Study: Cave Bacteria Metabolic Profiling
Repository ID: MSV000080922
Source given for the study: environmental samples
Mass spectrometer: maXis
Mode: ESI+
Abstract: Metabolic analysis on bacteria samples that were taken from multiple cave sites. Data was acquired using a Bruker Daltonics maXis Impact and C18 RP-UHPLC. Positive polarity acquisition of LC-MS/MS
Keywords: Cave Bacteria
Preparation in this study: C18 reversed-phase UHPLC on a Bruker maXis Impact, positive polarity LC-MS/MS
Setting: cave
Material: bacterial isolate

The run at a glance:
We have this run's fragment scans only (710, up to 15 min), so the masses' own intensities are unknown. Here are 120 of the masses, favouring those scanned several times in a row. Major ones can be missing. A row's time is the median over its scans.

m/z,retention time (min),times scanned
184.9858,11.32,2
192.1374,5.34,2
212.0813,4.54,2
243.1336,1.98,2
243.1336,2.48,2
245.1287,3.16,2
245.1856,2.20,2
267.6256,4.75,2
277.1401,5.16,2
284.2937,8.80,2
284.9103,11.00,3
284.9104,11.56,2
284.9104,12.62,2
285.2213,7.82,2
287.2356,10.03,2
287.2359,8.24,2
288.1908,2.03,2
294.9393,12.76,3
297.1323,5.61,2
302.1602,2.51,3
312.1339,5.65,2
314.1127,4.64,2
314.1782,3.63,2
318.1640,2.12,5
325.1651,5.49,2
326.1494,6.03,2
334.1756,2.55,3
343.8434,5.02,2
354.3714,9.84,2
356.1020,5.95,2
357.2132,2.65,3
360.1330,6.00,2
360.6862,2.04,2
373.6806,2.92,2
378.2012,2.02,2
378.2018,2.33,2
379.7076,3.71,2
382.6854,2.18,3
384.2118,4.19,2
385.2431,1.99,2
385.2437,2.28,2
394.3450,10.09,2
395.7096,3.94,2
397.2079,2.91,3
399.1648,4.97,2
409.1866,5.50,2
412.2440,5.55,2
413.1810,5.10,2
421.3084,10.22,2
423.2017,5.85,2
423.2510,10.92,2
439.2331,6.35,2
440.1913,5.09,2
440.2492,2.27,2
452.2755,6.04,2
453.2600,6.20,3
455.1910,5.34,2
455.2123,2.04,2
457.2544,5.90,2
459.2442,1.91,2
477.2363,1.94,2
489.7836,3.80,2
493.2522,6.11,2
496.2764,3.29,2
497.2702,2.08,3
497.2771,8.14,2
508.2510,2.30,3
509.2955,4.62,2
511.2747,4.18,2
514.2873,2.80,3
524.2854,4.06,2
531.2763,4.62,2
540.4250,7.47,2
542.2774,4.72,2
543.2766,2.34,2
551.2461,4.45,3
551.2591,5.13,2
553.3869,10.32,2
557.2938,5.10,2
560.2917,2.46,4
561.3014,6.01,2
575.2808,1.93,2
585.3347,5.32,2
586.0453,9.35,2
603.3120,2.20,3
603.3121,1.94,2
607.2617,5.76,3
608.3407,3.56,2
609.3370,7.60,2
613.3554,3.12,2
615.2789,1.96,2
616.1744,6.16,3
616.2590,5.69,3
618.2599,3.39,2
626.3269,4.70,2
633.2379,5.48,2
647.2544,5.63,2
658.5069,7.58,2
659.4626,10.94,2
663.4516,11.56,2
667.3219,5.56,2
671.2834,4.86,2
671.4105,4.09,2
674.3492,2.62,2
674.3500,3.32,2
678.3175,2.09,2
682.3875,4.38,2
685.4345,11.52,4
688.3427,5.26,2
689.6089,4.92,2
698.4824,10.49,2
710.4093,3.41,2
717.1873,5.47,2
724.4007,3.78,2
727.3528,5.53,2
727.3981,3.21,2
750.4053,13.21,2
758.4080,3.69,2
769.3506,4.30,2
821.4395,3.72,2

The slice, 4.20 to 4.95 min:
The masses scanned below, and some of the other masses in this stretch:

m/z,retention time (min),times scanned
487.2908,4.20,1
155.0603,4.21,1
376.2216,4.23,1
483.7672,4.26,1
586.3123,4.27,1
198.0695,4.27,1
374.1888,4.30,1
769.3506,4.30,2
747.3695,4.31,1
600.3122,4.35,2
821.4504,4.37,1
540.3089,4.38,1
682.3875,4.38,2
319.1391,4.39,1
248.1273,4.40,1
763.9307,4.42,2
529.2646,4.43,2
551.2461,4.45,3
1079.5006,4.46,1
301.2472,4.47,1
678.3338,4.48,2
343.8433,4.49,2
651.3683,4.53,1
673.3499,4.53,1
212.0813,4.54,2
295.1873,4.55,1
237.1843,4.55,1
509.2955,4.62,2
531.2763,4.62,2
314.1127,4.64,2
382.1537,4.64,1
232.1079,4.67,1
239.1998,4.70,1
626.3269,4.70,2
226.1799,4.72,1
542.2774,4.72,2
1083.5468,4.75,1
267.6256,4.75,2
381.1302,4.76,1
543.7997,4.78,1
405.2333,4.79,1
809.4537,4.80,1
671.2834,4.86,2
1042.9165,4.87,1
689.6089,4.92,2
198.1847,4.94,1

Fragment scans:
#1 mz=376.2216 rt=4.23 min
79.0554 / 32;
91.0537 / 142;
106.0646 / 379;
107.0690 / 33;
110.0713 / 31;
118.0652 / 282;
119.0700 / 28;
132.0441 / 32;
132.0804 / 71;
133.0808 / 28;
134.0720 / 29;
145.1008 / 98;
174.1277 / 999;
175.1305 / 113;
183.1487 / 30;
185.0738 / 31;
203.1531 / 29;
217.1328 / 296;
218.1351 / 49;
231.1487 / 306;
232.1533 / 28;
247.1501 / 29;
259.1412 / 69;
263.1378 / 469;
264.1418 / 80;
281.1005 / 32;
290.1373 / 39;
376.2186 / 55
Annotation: Ion formula probably C20H30N3O4+. This scan alone may not settle the call. Estimated probability 0.86.
Fragment ions:
  m/z 91.0537 C7H7+
  m/z 106.0646 C7H8N+
  m/z 118.0652 C8H8N+
  m/z 132.0804 C9H10N+
  m/z 145.1008 C11H13+
  m/z 174.1277 C12H16N+
  m/z 217.1328 C13H17N2O+ loss of C7H13NO3
  m/z 231.1487 C14H19N2O+ loss of C6H11NO3
  m/z 259.1412 C15H19N2O2+ loss of C5H11NO2
  m/z 263.1378 C14H19N2O3+ loss of C6H11NO

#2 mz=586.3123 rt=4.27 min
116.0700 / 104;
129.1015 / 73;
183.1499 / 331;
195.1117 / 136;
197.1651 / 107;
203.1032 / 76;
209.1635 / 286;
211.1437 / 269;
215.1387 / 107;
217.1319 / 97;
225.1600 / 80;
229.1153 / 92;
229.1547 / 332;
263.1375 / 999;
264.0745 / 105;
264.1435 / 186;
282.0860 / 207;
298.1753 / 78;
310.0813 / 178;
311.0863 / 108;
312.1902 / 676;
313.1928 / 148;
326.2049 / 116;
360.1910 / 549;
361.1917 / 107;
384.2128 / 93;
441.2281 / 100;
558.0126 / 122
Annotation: Ion formula probably C26H44N5O10+. This scan alone may not settle the call. Estimated probability 0.77.
Fragment ions:
  m/z 116.0700 C5H10NO2+
  m/z 129.1015 C6H13N2O+
  m/z 183.1499 C10H19N2O+
  m/z 195.1117 C10H15N2O2+
  m/z 197.1651 C11H21N2O+
  m/z 203.1032 C8H15N2O4+
  m/z 211.1437 C11H19N2O2+
  m/z 215.1387 C10H19N2O3+
  m/z 225.1600 C12H21N2O2+
  m/z 229.1153 C5H17N4O6+
  m/z 229.1547 C11H21N2O3+

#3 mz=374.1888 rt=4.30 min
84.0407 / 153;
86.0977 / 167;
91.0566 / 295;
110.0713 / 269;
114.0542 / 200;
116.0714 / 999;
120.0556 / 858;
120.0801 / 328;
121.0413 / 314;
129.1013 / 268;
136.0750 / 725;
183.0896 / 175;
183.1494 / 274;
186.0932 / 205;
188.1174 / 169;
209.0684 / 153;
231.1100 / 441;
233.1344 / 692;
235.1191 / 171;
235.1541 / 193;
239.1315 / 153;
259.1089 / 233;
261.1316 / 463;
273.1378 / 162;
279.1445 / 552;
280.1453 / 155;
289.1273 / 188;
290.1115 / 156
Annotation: Low-mass fragments fit 116.0714 C5H10NO2+, 86.0977 C5H12N+. Often a marker: 86.0977 (leucine or isoleucine immonium); isomers are possible. Ranked ion formulas (unconfirmed): C20H28N3O2S+, score 0.24. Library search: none.

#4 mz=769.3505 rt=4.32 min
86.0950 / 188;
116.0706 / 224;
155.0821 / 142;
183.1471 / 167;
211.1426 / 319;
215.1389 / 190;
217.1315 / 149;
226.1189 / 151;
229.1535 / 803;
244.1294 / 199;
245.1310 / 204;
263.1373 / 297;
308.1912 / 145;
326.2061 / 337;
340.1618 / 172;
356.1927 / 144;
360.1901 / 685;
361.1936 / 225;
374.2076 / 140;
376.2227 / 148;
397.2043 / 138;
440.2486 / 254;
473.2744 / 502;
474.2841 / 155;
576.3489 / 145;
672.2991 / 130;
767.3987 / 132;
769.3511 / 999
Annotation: Likely formula C39H50N6O9 ([M+Na]+, ion C39H50N6NaO9+). Estimated probability 0.90. Likely class: Polypeptides. This ion alone may not settle the call.
Fragment ions:
  m/z 86.0950 C5H12N+
  m/z 116.0706 C5H10NO2+
  m/z 769.3511 C39H50N6NaO9+ (precursor)

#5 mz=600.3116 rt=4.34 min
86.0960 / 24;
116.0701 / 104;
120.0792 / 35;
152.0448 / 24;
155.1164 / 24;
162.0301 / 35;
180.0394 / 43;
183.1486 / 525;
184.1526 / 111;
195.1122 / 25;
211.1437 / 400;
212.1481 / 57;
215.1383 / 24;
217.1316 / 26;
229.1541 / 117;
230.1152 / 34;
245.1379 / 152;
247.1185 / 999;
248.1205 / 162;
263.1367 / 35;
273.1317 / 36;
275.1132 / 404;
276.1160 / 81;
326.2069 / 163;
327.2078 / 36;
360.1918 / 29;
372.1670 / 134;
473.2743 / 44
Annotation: Ion formula probably C29H42N7O7+. Estimated probability 0.62.
Fragment ions:
  m/z 116.0701 C5H10NO2+
  m/z 180.0394 C7H6N3O3+
  m/z 183.1486 C10H19N2O+
  m/z 211.1437 C11H19N2O2+
  m/z 229.1541 C11H21N2O3+

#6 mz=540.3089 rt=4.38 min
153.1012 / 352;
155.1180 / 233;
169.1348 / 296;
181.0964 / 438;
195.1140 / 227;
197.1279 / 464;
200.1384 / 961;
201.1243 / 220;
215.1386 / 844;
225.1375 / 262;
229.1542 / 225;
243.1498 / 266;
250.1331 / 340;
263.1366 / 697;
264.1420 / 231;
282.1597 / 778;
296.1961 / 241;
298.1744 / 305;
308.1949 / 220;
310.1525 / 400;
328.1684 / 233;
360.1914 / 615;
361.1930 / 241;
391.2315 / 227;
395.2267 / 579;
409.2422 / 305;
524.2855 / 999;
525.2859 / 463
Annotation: No confident formula. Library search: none.

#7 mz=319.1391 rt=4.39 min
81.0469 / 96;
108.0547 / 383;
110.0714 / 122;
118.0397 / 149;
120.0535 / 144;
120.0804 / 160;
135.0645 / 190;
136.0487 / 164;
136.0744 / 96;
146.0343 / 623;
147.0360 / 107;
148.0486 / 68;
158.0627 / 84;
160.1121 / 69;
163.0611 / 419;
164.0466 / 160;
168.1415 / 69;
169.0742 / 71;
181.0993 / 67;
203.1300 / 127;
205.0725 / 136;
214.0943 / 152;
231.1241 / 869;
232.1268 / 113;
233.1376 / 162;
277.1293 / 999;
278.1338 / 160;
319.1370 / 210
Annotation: Likely formula C15H18N4O4 ([M+H]+, ion C15H19N4O4+). Estimated probability 0.82.
Fragment ions:
  m/z 108.0547 C5H6N3+
  m/z 110.0714 C5H8N3+
  m/z 118.0397 C6H4N3+
  m/z 120.0804 C8H10N+ loss of C7H9N3O4
  m/z 135.0645 C5H11O4+ loss of C10H8N4
  m/z 146.0343 C7H4N3O+ loss of C8H15NO3
  m/z 160.1121 C11H14N+ loss of C4H5N3O4
  m/z 163.0611 C7H7N4O+ loss of C8H12O3
  m/z 164.0466 C7H6N3O2+ loss of C8H13NO2
  m/z 205.0725 C9H9N4O2+ loss of C6H10O2
  m/z 231.1241 C12H15N4O+ loss of C3H4O3
  m/z 277.1293 C13H17N4O3+ loss of C2H2O
  m/z 319.1370 C15H19N4O4+ (precursor)

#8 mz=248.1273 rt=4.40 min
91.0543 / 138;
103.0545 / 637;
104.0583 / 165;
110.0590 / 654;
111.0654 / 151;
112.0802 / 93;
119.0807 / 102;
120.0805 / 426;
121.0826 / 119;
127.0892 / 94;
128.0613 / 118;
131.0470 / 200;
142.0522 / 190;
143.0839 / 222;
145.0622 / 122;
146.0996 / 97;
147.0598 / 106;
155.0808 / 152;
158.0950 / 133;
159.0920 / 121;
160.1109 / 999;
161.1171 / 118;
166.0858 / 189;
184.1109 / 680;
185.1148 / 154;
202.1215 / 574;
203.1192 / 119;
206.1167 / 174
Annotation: Likely formula C14H17NO3 ([M+H]+, ion C14H18NO3+). Estimated probability 0.75.
Fragment ions:
  m/z 91.0543 C7H7+ loss of C7H11NO3
  m/z 103.0545 C8H7+ loss of C6H11NO3
  m/z 110.0590 C6H8NO+ loss of C8H10O2
  m/z 120.0805 C8H10N+ loss of C6H8O3
  m/z 143.0839 C11H11+ loss of C3H7NO3
  m/z 158.0950 C11H12N+ loss of C3H6O3
  m/z 160.1109 C11H14N+ loss of C3H4O3
  m/z 166.0858 C9H12NO2+ loss of C5H6O
  m/z 184.1109 C13H14N+ loss of CH2O2 + H2O
  m/z 202.1215 C13H16NO+ loss of CH2O2
  m/z 206.1167 C12H16NO2+ loss of C2H2O

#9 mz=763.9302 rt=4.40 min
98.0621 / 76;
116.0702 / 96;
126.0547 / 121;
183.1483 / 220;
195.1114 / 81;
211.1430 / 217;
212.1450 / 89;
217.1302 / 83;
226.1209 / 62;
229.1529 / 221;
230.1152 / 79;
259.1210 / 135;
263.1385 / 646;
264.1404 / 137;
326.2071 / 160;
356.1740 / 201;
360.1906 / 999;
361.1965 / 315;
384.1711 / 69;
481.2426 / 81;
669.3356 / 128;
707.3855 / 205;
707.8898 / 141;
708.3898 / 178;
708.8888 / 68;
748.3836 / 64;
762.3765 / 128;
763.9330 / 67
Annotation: Low-mass fragments fit 116.0702 C5H10NO2+. No confident formula. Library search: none.

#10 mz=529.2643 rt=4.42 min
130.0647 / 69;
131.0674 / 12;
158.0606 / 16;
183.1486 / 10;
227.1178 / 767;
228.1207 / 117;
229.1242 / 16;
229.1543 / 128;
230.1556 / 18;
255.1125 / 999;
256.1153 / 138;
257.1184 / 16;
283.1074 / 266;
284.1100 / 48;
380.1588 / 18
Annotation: Ion formula probably C27H37N4O7+. This ion alone may not settle the call. Estimated probability 0.65.
Fragment ions:
  m/z 130.0647 C9H8N+
  m/z 227.1178 C14H15N2O+
  m/z 229.1543 C11H21N2O3+
  m/z 255.1125 C15H15N2O2+
  m/z 283.1074 C16H15N2O3+

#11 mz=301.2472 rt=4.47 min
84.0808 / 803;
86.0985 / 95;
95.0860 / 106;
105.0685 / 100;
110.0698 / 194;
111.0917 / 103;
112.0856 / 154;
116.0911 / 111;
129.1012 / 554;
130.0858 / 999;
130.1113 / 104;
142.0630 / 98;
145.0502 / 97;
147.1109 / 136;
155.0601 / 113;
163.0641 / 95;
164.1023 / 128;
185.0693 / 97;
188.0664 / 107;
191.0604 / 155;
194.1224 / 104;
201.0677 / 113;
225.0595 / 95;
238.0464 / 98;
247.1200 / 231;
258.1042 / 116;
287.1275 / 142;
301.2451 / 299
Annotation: [M+H]+ of C16H32N2O3; a weak lead is Lys-C10:0, CCCCCCCCCC(=O)NC(CCCCN)C(=O)O or something close to it. Estimated probability 0.58. Likely class: Carboxylic acids and derivatives.
Ranked candidates for C16H32N2O3 [M+H]+:
  Lys-C10:0, CCCCCCCCCC(=O)NC(CCCCN)C(=O)O 21%
  C10:0 N-Acyl Lysine, CCCCCCCCCC(=O)NCCCCC(N)C(=O)O 12%
  none of these 67%
Fragment ions:
  m/z 84.0808 C5H10N+
  m/z 95.0860 C7H11+
  m/z 105.0685 C8H9+
  m/z 111.0917 C6H11N2+ loss of C10H22O3
  m/z 129.1012 C6H13N2O+ loss of C10H20O2
  m/z 130.0858 C6H12NO2+ loss of C10H21NO

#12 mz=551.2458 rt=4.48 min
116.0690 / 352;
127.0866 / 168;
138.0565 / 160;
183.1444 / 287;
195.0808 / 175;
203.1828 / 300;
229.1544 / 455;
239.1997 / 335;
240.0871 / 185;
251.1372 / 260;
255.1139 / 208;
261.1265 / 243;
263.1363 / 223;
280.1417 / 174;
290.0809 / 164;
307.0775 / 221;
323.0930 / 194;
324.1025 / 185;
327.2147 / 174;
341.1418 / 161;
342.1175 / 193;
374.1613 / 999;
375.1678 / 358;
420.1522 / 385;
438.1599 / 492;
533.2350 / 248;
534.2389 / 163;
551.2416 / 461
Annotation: Likely formula C27H36N4O7 ([M+Na]+, ion C27H36N4NaO7+). This scan alone may not settle the call. Estimated probability 0.78.
Fragment ions:
  m/z 127.0866 C6H11N2O+
  m/z 138.0565 C7H8NO2+
  m/z 195.0808 C14H11O+
  m/z 324.1025 C13H19NNaO7+
  m/z 420.1522 C21H23N3NaO5+ loss of C6H13NO2
  m/z 533.2350 C27H34N4NaO6+ loss of H2O
  m/z 551.2416 C27H36N4NaO7+ (precursor)

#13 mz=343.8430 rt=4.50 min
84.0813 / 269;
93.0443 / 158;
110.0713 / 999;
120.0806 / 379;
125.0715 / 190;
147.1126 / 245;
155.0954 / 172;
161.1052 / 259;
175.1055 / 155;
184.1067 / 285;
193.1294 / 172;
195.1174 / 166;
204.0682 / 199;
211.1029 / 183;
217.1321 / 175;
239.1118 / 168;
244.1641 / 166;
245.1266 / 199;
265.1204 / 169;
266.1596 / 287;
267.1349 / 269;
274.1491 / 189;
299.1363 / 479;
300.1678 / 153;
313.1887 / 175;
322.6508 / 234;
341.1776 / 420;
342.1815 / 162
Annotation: Low-mass fragments fit 84.0813 C5H10N+. Often a marker: 84.0813 (lysine or pipecolate immonium); isomers are possible. No confident formula. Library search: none.

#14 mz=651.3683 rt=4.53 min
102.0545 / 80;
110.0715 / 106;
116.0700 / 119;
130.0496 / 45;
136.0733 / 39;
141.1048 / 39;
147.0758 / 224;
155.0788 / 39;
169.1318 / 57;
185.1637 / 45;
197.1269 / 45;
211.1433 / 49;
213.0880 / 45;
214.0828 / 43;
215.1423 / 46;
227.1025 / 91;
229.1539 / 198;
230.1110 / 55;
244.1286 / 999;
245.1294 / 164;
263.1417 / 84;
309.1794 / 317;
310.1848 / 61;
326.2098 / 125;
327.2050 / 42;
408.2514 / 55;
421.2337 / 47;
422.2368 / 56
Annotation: Likely formula C31H50N6O9 ([M+H]+, ion C31H51N6O9+). Estimated probability 0.83.
Ranked candidates for C31H50N6O9 [M+H]+:
  CCCCCC=CC(=O)NC(CO)C(=O)N1CCCC1C(=O)NC(C(=O)N1CCCC1C(=O)NC(CCC(N)=O)C(=O)O)C(C)C (in silico) 14%
  none of these 86%
Fragment ions:
  m/z 102.0545 C4H8NO2+
  m/z 110.0715 C5H8N3+
  m/z 116.0700 C5H10NO2+
  m/z 130.0496 C5H8NO3+
  m/z 147.0758 C5H11N2O3+
  m/z 211.1433 C11H19N2O2+
  m/z 214.0828 C8H12N3O4+
  m/z 215.1423 C15H19O+
  m/z 229.1539 C11H21N2O3+
  m/z 244.1286 C10H18N3O4+

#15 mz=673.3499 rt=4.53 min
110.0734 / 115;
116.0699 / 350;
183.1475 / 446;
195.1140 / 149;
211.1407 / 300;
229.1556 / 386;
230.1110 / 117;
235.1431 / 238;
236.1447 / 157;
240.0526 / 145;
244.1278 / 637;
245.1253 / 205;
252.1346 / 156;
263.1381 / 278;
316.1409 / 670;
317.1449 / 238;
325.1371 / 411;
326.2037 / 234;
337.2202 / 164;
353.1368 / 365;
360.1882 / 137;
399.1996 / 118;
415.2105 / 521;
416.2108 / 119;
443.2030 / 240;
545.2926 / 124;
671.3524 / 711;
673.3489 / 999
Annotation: Appears at about the same time as scan 14, and the two masses fit one molecule, C31H50N6O9, as [M+H]+ there and [M+Na]+ here. So this ion is probably C31H50N6NaO9+.
Fragment ions:
  m/z 116.0699 C5H10NO2+
  m/z 236.1447 C17H18N+
  m/z 673.3489 C31H50N6NaO9+ (precursor)

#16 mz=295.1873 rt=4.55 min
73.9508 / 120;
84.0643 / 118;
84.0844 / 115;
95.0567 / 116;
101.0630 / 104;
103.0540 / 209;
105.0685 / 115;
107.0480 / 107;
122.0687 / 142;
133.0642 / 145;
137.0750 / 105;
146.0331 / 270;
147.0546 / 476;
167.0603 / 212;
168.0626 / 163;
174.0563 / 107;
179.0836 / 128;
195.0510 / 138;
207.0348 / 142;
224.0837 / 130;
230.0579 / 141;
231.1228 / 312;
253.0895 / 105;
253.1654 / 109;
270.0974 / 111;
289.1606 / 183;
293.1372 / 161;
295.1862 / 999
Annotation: Ion formula probably C15H28NaO4+. This ion alone may not settle the call. Much of the strong signal is not assigned to this ion.

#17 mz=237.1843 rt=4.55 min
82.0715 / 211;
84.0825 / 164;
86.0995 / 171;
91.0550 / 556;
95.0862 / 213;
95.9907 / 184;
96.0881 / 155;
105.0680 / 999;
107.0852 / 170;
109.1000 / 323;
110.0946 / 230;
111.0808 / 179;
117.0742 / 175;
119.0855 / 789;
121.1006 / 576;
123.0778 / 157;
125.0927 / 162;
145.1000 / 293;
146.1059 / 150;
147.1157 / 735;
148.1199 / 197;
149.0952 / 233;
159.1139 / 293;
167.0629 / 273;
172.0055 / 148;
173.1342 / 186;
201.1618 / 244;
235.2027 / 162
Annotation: Neutral losses: 2 H2O to 201.1618. Low-mass fragments fit 95.0862 C7H11+. No confident formula. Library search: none.

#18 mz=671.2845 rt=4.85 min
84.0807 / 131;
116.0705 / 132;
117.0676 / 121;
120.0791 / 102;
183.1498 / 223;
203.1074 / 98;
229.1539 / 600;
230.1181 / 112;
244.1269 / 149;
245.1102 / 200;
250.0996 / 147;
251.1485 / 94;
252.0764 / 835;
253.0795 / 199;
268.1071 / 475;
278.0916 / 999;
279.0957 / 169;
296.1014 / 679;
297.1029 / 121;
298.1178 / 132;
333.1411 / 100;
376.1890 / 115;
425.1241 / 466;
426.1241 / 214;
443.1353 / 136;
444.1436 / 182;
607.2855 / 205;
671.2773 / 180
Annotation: Low-mass fragments fit 116.0705 C5H10NO2+, 84.0807 C5H10N+. No confident formula. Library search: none.

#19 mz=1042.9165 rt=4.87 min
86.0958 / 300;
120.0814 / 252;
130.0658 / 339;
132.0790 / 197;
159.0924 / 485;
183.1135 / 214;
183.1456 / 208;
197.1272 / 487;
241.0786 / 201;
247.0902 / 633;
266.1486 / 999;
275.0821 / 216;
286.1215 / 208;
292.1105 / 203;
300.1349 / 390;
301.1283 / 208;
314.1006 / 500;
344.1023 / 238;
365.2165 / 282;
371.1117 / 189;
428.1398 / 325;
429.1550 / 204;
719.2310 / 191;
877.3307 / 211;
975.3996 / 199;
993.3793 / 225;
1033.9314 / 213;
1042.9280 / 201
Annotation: Low-mass fragments fit 86.0958 C5H12N+. Often a marker: 86.0958 (leucine or isoleucine immonium); isomers are possible. No confident formula. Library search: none.

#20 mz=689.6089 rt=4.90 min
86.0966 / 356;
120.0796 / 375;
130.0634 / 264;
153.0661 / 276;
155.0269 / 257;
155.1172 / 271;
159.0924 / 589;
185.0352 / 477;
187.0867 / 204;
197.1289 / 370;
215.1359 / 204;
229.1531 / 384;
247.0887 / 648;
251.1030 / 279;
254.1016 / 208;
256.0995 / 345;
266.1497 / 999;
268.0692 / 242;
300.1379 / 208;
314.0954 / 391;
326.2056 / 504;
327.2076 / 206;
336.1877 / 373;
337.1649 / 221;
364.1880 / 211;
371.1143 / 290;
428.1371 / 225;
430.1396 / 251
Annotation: Low-mass fragments fit 86.0966 C5H12N+. Often a marker: 86.0966 (leucine or isoleucine immonium); isomers are possible. No confident formula. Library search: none.

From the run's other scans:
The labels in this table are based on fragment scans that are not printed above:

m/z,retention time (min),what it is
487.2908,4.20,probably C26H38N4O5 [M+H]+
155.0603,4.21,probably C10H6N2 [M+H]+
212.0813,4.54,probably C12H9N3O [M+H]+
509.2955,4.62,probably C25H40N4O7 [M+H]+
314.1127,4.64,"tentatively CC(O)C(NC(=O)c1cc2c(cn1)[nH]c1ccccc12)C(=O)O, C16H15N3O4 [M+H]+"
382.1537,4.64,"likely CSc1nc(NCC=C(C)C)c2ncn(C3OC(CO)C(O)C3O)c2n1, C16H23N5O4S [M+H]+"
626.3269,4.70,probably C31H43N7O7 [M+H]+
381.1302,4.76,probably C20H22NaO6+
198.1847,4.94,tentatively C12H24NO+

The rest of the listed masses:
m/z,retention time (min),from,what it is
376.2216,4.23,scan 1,tentatively C20H30N3O4+
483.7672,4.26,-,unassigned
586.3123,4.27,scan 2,tentatively C26H44N5O10+
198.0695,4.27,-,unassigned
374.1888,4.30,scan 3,unassigned
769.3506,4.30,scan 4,probably C39H50N6O9 [M+Na]+
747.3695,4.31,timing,probably [M+H]+ of the molecule that gives 769.3506 (C39H50N6O9)
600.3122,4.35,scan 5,tentatively C29H42N7O7+
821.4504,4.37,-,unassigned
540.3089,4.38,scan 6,unassigned
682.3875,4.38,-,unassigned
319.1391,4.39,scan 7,probably C15H18N4O4 [M+H]+
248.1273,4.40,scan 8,probably C14H17NO3 [M+H]+
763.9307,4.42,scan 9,unassigned
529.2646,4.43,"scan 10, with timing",probably [M+H]+ of the molecule that gives 551.2461 (C27H36N4O7)
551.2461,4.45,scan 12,probably C27H36N4O7 [M+Na]+
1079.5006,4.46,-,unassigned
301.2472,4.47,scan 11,"tentatively Lys-C10:0 or an isomer, C16H32N2O3 [M+H]+"
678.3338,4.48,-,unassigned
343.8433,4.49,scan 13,unassigned
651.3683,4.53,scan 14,probably C31H50N6O9 [M+H]+
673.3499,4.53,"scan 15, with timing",probably [M+Na]+ of the molecule that gives 651.3683 (C31H50N6O9)
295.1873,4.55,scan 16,tentatively C15H28NaO4+ (the spectrum may be mixed)
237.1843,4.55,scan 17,unassigned
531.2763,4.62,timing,probably [M+Na]+ of the molecule that gives 509.2955 (C25H40N4O7)
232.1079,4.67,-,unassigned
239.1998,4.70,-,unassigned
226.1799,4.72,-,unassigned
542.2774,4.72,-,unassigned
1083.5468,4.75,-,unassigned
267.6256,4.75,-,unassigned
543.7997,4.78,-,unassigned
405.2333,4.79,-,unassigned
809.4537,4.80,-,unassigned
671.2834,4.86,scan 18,unassigned
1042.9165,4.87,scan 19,unassigned
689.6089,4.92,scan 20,unassigned

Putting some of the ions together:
- At 4.30 min, 2 masses probably come from one molecule, C39H50N6O9: 769.3506 [M+Na]+ and 747.3695 [M+H]+.
- At 4.45 min, 2 masses probably come from one molecule, C27H36N4O7: 551.2461 [M+Na]+ and 529.2646 [M+H]+.
- At 4.53 min, 2 masses probably come from one molecule, C31H50N6O9: 651.3683 [M+H]+ and 673.3499 [M+Na]+.
- At 4.62 min, 2 masses probably come from one molecule, C25H40N4O7: 509.2955 [M+H]+ and 531.2763 [M+Na]+.